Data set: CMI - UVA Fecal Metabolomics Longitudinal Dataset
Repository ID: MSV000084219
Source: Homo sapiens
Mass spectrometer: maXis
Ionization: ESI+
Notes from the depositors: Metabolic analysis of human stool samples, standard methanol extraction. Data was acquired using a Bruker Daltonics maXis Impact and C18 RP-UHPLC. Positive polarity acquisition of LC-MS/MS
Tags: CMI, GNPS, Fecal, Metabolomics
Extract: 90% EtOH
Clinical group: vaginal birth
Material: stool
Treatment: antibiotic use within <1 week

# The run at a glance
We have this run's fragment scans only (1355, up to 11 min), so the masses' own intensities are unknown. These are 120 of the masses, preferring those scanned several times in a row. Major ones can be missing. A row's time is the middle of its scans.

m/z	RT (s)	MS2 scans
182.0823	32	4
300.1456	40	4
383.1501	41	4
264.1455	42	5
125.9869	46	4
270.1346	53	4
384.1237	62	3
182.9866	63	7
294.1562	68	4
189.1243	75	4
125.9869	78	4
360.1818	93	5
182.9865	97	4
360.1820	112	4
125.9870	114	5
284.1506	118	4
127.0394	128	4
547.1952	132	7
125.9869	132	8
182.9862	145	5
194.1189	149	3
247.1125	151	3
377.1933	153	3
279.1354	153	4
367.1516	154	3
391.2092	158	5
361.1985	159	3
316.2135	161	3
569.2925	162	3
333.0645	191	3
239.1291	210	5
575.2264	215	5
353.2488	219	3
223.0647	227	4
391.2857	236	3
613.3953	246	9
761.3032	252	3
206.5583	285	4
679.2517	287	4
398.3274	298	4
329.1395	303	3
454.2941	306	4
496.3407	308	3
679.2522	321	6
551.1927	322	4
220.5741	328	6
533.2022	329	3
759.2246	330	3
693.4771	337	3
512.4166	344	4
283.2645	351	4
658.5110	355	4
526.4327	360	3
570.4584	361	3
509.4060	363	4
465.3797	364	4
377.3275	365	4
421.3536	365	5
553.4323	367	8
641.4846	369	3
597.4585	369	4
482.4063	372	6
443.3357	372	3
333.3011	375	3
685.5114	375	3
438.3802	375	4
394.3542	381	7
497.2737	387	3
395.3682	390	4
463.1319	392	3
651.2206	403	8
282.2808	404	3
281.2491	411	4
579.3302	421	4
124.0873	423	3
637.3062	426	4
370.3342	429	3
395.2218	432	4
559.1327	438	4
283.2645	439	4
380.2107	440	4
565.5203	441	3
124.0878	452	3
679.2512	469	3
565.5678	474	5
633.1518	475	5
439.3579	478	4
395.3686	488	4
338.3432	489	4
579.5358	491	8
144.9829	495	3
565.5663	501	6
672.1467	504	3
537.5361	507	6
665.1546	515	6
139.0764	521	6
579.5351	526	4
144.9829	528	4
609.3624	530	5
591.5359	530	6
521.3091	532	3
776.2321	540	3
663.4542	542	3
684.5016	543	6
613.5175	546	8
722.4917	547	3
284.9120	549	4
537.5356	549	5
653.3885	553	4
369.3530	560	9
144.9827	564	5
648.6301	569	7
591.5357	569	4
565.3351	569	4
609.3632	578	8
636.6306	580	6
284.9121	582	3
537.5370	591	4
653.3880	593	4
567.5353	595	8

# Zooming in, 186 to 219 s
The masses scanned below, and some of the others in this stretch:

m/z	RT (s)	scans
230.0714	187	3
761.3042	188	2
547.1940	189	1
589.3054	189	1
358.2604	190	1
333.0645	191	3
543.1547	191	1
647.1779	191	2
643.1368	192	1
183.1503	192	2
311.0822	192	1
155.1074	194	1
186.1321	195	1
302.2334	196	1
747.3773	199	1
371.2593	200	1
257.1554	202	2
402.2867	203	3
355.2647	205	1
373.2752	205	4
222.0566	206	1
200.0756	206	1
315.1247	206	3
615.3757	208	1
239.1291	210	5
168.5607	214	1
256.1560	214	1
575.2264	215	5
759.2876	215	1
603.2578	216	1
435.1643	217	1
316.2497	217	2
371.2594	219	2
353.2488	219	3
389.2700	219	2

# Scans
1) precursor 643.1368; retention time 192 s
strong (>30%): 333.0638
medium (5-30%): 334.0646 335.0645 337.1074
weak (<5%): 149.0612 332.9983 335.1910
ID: Composition C24H28N8NaO8S2+; not identified further.

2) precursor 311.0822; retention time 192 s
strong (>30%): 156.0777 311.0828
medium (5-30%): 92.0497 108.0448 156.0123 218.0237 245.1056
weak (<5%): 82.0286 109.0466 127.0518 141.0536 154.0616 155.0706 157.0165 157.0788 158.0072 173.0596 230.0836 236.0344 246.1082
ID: [M+H]+ of C12H14N4O4S, probably Sulfadimethoxine, COc1cc(NS(=O)(=O)c2ccc(N)cc2)nc(OC)n1. Likely class: Benzene and substituted derivatives.
Assigned peaks:
  92.0497 C6H6N+
  108.0448 C6H6NO+
  154.0616 C6H8N3O2+ (loss of C6H7NO2S)
  155.0706 C8H11O3+ (loss of C4H4N4OS)
  156.0123 C6H6NO2S+ (loss of C6H9N3O2)
  156.0777 C6H10N3O2+ (loss of C6H5NO2S)
  218.0237 C6H8N3O4S+ (loss of C6H7N)
  245.1056 C12H13N4O2+ (loss of H2O2S)
  311.0828 precursor
Candidates for C12H14N4O4S [M+H]+, with the chance of each:
  Sulfadimethoxine, COc1cc(NS(=O)(=O)c2ccc(N)cc2)nc(OC)n1 (0.79)
  sulphamoprine, COc1cc(OC)nc(NS(=O)(=O)c2ccc(N)cc2)n1 (0.09)
  Sulfadoxine, COc1ncnc(NS(=O)(=O)c2ccc(N)cc2)c1OC (0.05)
  something else (0.07)

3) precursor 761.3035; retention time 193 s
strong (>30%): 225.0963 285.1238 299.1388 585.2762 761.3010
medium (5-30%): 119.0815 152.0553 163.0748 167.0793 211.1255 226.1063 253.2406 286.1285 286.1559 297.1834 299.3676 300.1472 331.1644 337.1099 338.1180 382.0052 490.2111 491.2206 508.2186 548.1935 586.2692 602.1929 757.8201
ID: Ion formula probably C39H45N4O12+. A better scan would help confirm this.
Assigned peaks:
  119.0815 C4H11N2O2+
  152.0553 C4H10NO5+
  163.0748 C8H9N3O+•
  253.2406 C14H29N4+
  285.1238 C16H17N2O3+
  286.1559 C16H20N3O2+
  297.1834 C15H25N2O4+
  299.1388 C17H19N2O3+
  300.1472 C17H20N2O3+•
  338.1180 C23H16NO2+
  382.0052 C14H8NO12+
  490.2111 C25H32NO9+
  491.2206 C28H31N2O6+
  548.1935 C30H30NO9+
  586.2692 C31H40NO10+ (loss of C8H5N3O2)
  602.1929 C32H30N2O10+•
  761.3010 precursor
Candidates for C39H44N4O12 [M+H]+, with the chance of each:
  Bilirubin glucuronide, C=CC1=C(C)C(=Cc2[nH]c(Cc3[nH]c(C=C4NC(=O)C(C)=C4C=C)c(C)c3CCC(=O)O)c(CCC(=O)OC3OC(C(=O)O)C(O)C(O)C3O)c2C)NC1=O (0.13)
  mono(glucosyluronic acid)bilirubin, C=CC1=C(C)C(=Cc2[nH]c(Cc3[nH]c(C=C4NC(=O)C(C)=C4C=C)c(C)c3CCC(=O)OC3OC(C(=O)O)C(O)C(O)C3O)c(CCC(=O)O)c2C)NC1=O (0.09)
  C=CC1=C(C)C(=CC2=NC(Cc3[nH]c(C=C4NC(=O)C(C)=C4C=C)c(C)c3CCC(=O)OC3OC(C(=O)O)C(O)C(O)C3O)C(CCC(=O)O)=C2C)NC1=O (0.05)
  something else (0.73)

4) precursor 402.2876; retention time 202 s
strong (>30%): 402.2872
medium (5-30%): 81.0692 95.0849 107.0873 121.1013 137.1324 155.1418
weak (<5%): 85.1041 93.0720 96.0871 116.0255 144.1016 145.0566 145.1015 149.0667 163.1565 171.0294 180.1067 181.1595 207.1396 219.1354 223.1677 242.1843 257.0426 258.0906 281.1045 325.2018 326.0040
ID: Ion formula probably C21H40NO6+.

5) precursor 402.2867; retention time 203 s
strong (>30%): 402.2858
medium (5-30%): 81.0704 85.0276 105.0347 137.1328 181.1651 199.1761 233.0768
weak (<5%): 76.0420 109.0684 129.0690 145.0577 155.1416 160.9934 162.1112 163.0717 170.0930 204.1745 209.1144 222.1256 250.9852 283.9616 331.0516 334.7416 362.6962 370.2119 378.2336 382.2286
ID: Ion formula probably C21H40NO6+.

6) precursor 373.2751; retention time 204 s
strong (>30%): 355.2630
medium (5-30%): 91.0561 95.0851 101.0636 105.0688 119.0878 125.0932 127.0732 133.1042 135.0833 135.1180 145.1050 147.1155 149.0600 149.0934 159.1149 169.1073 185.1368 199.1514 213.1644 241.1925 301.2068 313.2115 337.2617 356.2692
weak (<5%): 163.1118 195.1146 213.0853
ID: Composition C24H37O3+; not identified further.
Assigned peaks:
  95.0851 C7H11+
  135.1180 C10H15+
  149.0600 C9H9O2+
  163.1118 C11H15O+
  213.1644 C16H21+ (loss of C8H16O3)
  355.2630 C24H35O2+ (loss of H2O)

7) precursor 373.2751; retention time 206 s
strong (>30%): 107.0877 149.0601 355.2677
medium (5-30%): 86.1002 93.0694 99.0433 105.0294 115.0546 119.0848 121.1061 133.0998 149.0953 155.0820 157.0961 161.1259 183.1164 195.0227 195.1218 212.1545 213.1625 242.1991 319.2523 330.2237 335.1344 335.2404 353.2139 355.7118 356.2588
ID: Composition C24H37O3+; not identified further. Some main peaks are unassigned, so the spectrum may be mixed.

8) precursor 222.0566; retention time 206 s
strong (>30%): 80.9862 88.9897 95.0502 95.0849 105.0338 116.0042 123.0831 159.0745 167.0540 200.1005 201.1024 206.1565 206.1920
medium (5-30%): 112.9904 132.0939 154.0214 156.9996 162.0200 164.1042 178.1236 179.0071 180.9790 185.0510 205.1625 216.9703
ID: Ion formula probably C9H13NNaO2S+. This ion alone may not settle the call. Some main peaks are unassigned, so the spectrum may be mixed.

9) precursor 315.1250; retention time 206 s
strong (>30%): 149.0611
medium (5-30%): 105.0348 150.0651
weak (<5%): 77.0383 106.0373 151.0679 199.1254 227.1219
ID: Tentatively Diethylene glycol dibenzoate, O=C(OCCOCCOC(=O)c1ccccc1)c1ccccc1 or a related isomer (C18H18O5, [M+H]+). A better scan would help confirm this.
Assigned peaks:
  105.0348 C7H5O+
  149.0611 C9H9O2+ (loss of C9H10O3)
Candidates for C18H18O5 [M+H]+, with the chance of each:
  Diethylene glycol dibenzoate, O=C(OCCOCCOC(=O)c1ccccc1)c1ccccc1 (0.46)
  something else (0.54)

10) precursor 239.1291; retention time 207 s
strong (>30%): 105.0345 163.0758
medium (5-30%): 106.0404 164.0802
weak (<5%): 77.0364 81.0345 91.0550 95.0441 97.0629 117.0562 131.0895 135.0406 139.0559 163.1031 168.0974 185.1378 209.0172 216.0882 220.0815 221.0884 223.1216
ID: Likely formula C13H18O4 ([M+H]+, ion C13H19O4+). Likely class: Benzene and substituted derivatives. A better scan would help confirm this.
Assigned peaks:
  105.0345 C7H5O+ (loss of C6H14O3)
  163.0758 C10H11O2+ (loss of C3H8O2)
Candidates for C13H18O4 [M+H]+, with the chance of each:
  1-(2-hydroxypropoxy)propan-2-yl benzoate, CC(O)COCC(C)OC(=O)c1ccccc1 (0.17)
  1-(1-hydroxypropan-2-yloxy)propan-2-yl benzoate, CC(CO)OCC(C)OC(=O)c1ccccc1 (0.08)
  2-(2-hydroxypropoxy)propyl benzoate, CC(O)COC(C)COC(=O)c1ccccc1 (0.08)
  3-(3-hydroxypropoxy)propyl benzoate, O=C(OCCCOCCCO)c1ccccc1 (0.05)
  2-(1-hydroxypropan-2-yloxy)propyl benzoate, CC(CO)OC(C)COC(=O)c1ccccc1 (0.04)
  something else (0.58)

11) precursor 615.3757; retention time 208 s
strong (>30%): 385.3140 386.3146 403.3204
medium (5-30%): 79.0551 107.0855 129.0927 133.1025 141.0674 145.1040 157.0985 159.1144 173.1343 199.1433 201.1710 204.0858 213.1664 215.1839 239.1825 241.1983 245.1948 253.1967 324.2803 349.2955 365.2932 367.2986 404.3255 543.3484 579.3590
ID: Likely formula C32H54O11 ([M+H]+, ion C32H55O11+).

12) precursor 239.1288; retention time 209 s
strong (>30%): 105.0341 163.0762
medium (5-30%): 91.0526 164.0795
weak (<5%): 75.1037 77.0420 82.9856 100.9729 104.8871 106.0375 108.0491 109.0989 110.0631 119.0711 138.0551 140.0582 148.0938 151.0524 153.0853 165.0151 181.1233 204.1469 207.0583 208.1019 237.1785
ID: Likely formula C13H18O4 ([M+H]+, ion C13H19O4+). Likely class: Benzene and substituted derivatives. A better scan would help confirm this.
Assigned peaks:
  105.0341 C7H5O+ (loss of C6H14O3)
  163.0762 C10H11O2+ (loss of C3H8O2)
Candidates for C13H18O4 [M+H]+, with the chance of each:
  1-(2-hydroxypropoxy)propan-2-yl benzoate, CC(O)COCC(C)OC(=O)c1ccccc1 (0.17)
  1-(1-hydroxypropan-2-yloxy)propan-2-yl benzoate, CC(CO)OCC(C)OC(=O)c1ccccc1 (0.08)
  2-(2-hydroxypropoxy)propyl benzoate, CC(O)COC(C)COC(=O)c1ccccc1 (0.08)
  3-(3-hydroxypropoxy)propyl benzoate, O=C(OCCCOCCCO)c1ccccc1 (0.05)
  2-(1-hydroxypropan-2-yloxy)propyl benzoate, CC(CO)OC(C)COC(=O)c1ccccc1 (0.04)
  something else (0.58)

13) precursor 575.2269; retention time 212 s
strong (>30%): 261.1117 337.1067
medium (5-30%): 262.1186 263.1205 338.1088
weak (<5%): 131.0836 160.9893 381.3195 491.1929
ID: Ion formula probably C31H36NaO9+.
Assigned peaks:
  261.1117 C13H18NaO4+
  337.1067 C18H18NaO5+

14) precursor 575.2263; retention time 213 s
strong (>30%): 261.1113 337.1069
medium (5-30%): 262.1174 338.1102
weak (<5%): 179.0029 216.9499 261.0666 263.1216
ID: Ion formula probably C31H36NaO9+.
Assigned peaks:
  261.1113 C13H18NaO4+

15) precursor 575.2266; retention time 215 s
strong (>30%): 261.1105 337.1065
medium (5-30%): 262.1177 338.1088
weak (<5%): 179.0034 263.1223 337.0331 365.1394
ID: Ion formula probably C31H36NaO9+.
Assigned peaks:
  261.1105 C13H18NaO4+
  337.1065 C18H18NaO5+

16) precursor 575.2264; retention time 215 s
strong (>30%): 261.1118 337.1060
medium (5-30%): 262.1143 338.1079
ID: Ion formula probably C31H36NaO9+.
Assigned peaks:
  261.1118 C13H18NaO4+
  337.1060 C18H18NaO5+

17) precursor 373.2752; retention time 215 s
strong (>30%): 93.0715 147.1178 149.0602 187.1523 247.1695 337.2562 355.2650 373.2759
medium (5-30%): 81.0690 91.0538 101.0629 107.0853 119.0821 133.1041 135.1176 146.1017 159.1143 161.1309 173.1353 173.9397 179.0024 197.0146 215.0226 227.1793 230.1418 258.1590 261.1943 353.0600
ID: Composition C24H37O3+; not identified further.

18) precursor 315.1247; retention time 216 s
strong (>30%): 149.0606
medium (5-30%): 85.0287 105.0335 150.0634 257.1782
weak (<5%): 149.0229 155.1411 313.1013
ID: [M+H]+ of C18H18O5, probably Diethylene glycol dibenzoate, O=C(OCCOCCOC(=O)c1ccccc1)c1ccccc1.
Assigned peaks:
  85.0287 C4H5O2+
  105.0335 C7H5O+ benzoyl
  149.0606 C9H9O2+ (loss of C9H10O3)
Candidates for C18H18O5 [M+H]+, with the chance of each:
  Diethylene glycol dibenzoate, O=C(OCCOCCOC(=O)c1ccccc1)c1ccccc1 (0.82)
  something else (0.18)

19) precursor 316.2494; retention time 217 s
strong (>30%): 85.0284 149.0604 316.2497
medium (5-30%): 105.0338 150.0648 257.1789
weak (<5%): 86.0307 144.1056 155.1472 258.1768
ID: Composition C17H34NO4+; not identified further. Likely class: Fatty Acyls.
Assigned peaks:
  85.0284 C4H5O2+
  105.0338 C7H5O+
  149.0604 C9H9O2+
  316.2497 precursor

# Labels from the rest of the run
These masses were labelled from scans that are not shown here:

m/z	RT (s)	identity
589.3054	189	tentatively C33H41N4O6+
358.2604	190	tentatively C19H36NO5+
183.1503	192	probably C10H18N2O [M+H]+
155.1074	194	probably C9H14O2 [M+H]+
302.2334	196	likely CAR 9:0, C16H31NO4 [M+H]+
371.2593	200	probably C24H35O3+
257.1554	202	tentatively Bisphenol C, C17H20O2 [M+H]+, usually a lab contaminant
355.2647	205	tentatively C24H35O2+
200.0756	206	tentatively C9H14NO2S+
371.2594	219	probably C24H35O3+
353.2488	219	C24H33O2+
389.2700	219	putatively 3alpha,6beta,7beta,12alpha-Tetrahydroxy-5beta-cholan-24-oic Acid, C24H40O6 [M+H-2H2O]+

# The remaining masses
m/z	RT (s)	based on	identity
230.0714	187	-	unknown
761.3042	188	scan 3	tentatively C39H45N4O12+
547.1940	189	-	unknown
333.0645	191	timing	probably [M+Na]+ of the molecule that gives 311.0822 (likely Sulfadimethoxine), often an added standard
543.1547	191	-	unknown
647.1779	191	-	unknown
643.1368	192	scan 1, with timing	probably [2M+Na]+ of the molecule that gives 311.0822 (likely Sulfadimethoxine), often an added standard
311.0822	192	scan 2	likely Sulfadimethoxine, C12H14N4O4S [M+H]+, often an added standard
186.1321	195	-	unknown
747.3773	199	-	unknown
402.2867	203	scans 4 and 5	tentatively C21H40NO6+
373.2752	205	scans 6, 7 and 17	C24H37O3+
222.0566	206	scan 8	tentatively C9H13NNaO2S+ (the spectrum may be mixed)
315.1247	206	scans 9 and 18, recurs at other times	likely Diethylene glycol dibenzoate, C18H18O5 [M+H]+, usually a lab contaminant (perhaps background, or a peak's tail)
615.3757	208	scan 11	probably C32H54O11 [M+H]+
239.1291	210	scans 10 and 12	probably C13H18O4 [M+H]+
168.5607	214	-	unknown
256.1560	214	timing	probably [M+NH4]+ of the molecule that gives 239.1291 (C13H18O4)
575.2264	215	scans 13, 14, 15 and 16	tentatively C31H36NaO9+
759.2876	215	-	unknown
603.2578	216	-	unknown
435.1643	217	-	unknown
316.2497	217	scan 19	C17H34NO4+

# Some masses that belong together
- At 192 s, 3 masses probably come from one molecule, likely Sulfadimethoxine (C12H14N4O4S), often an added standard: 311.0822 [M+H]+, 333.0645 [M+Na]+ and 643.1368 [2M+Na]+.
- At 210 s, 2 masses probably come from one molecule, C13H18O4: 239.1291 [M+H]+ and 256.1560 [M+NH4]+.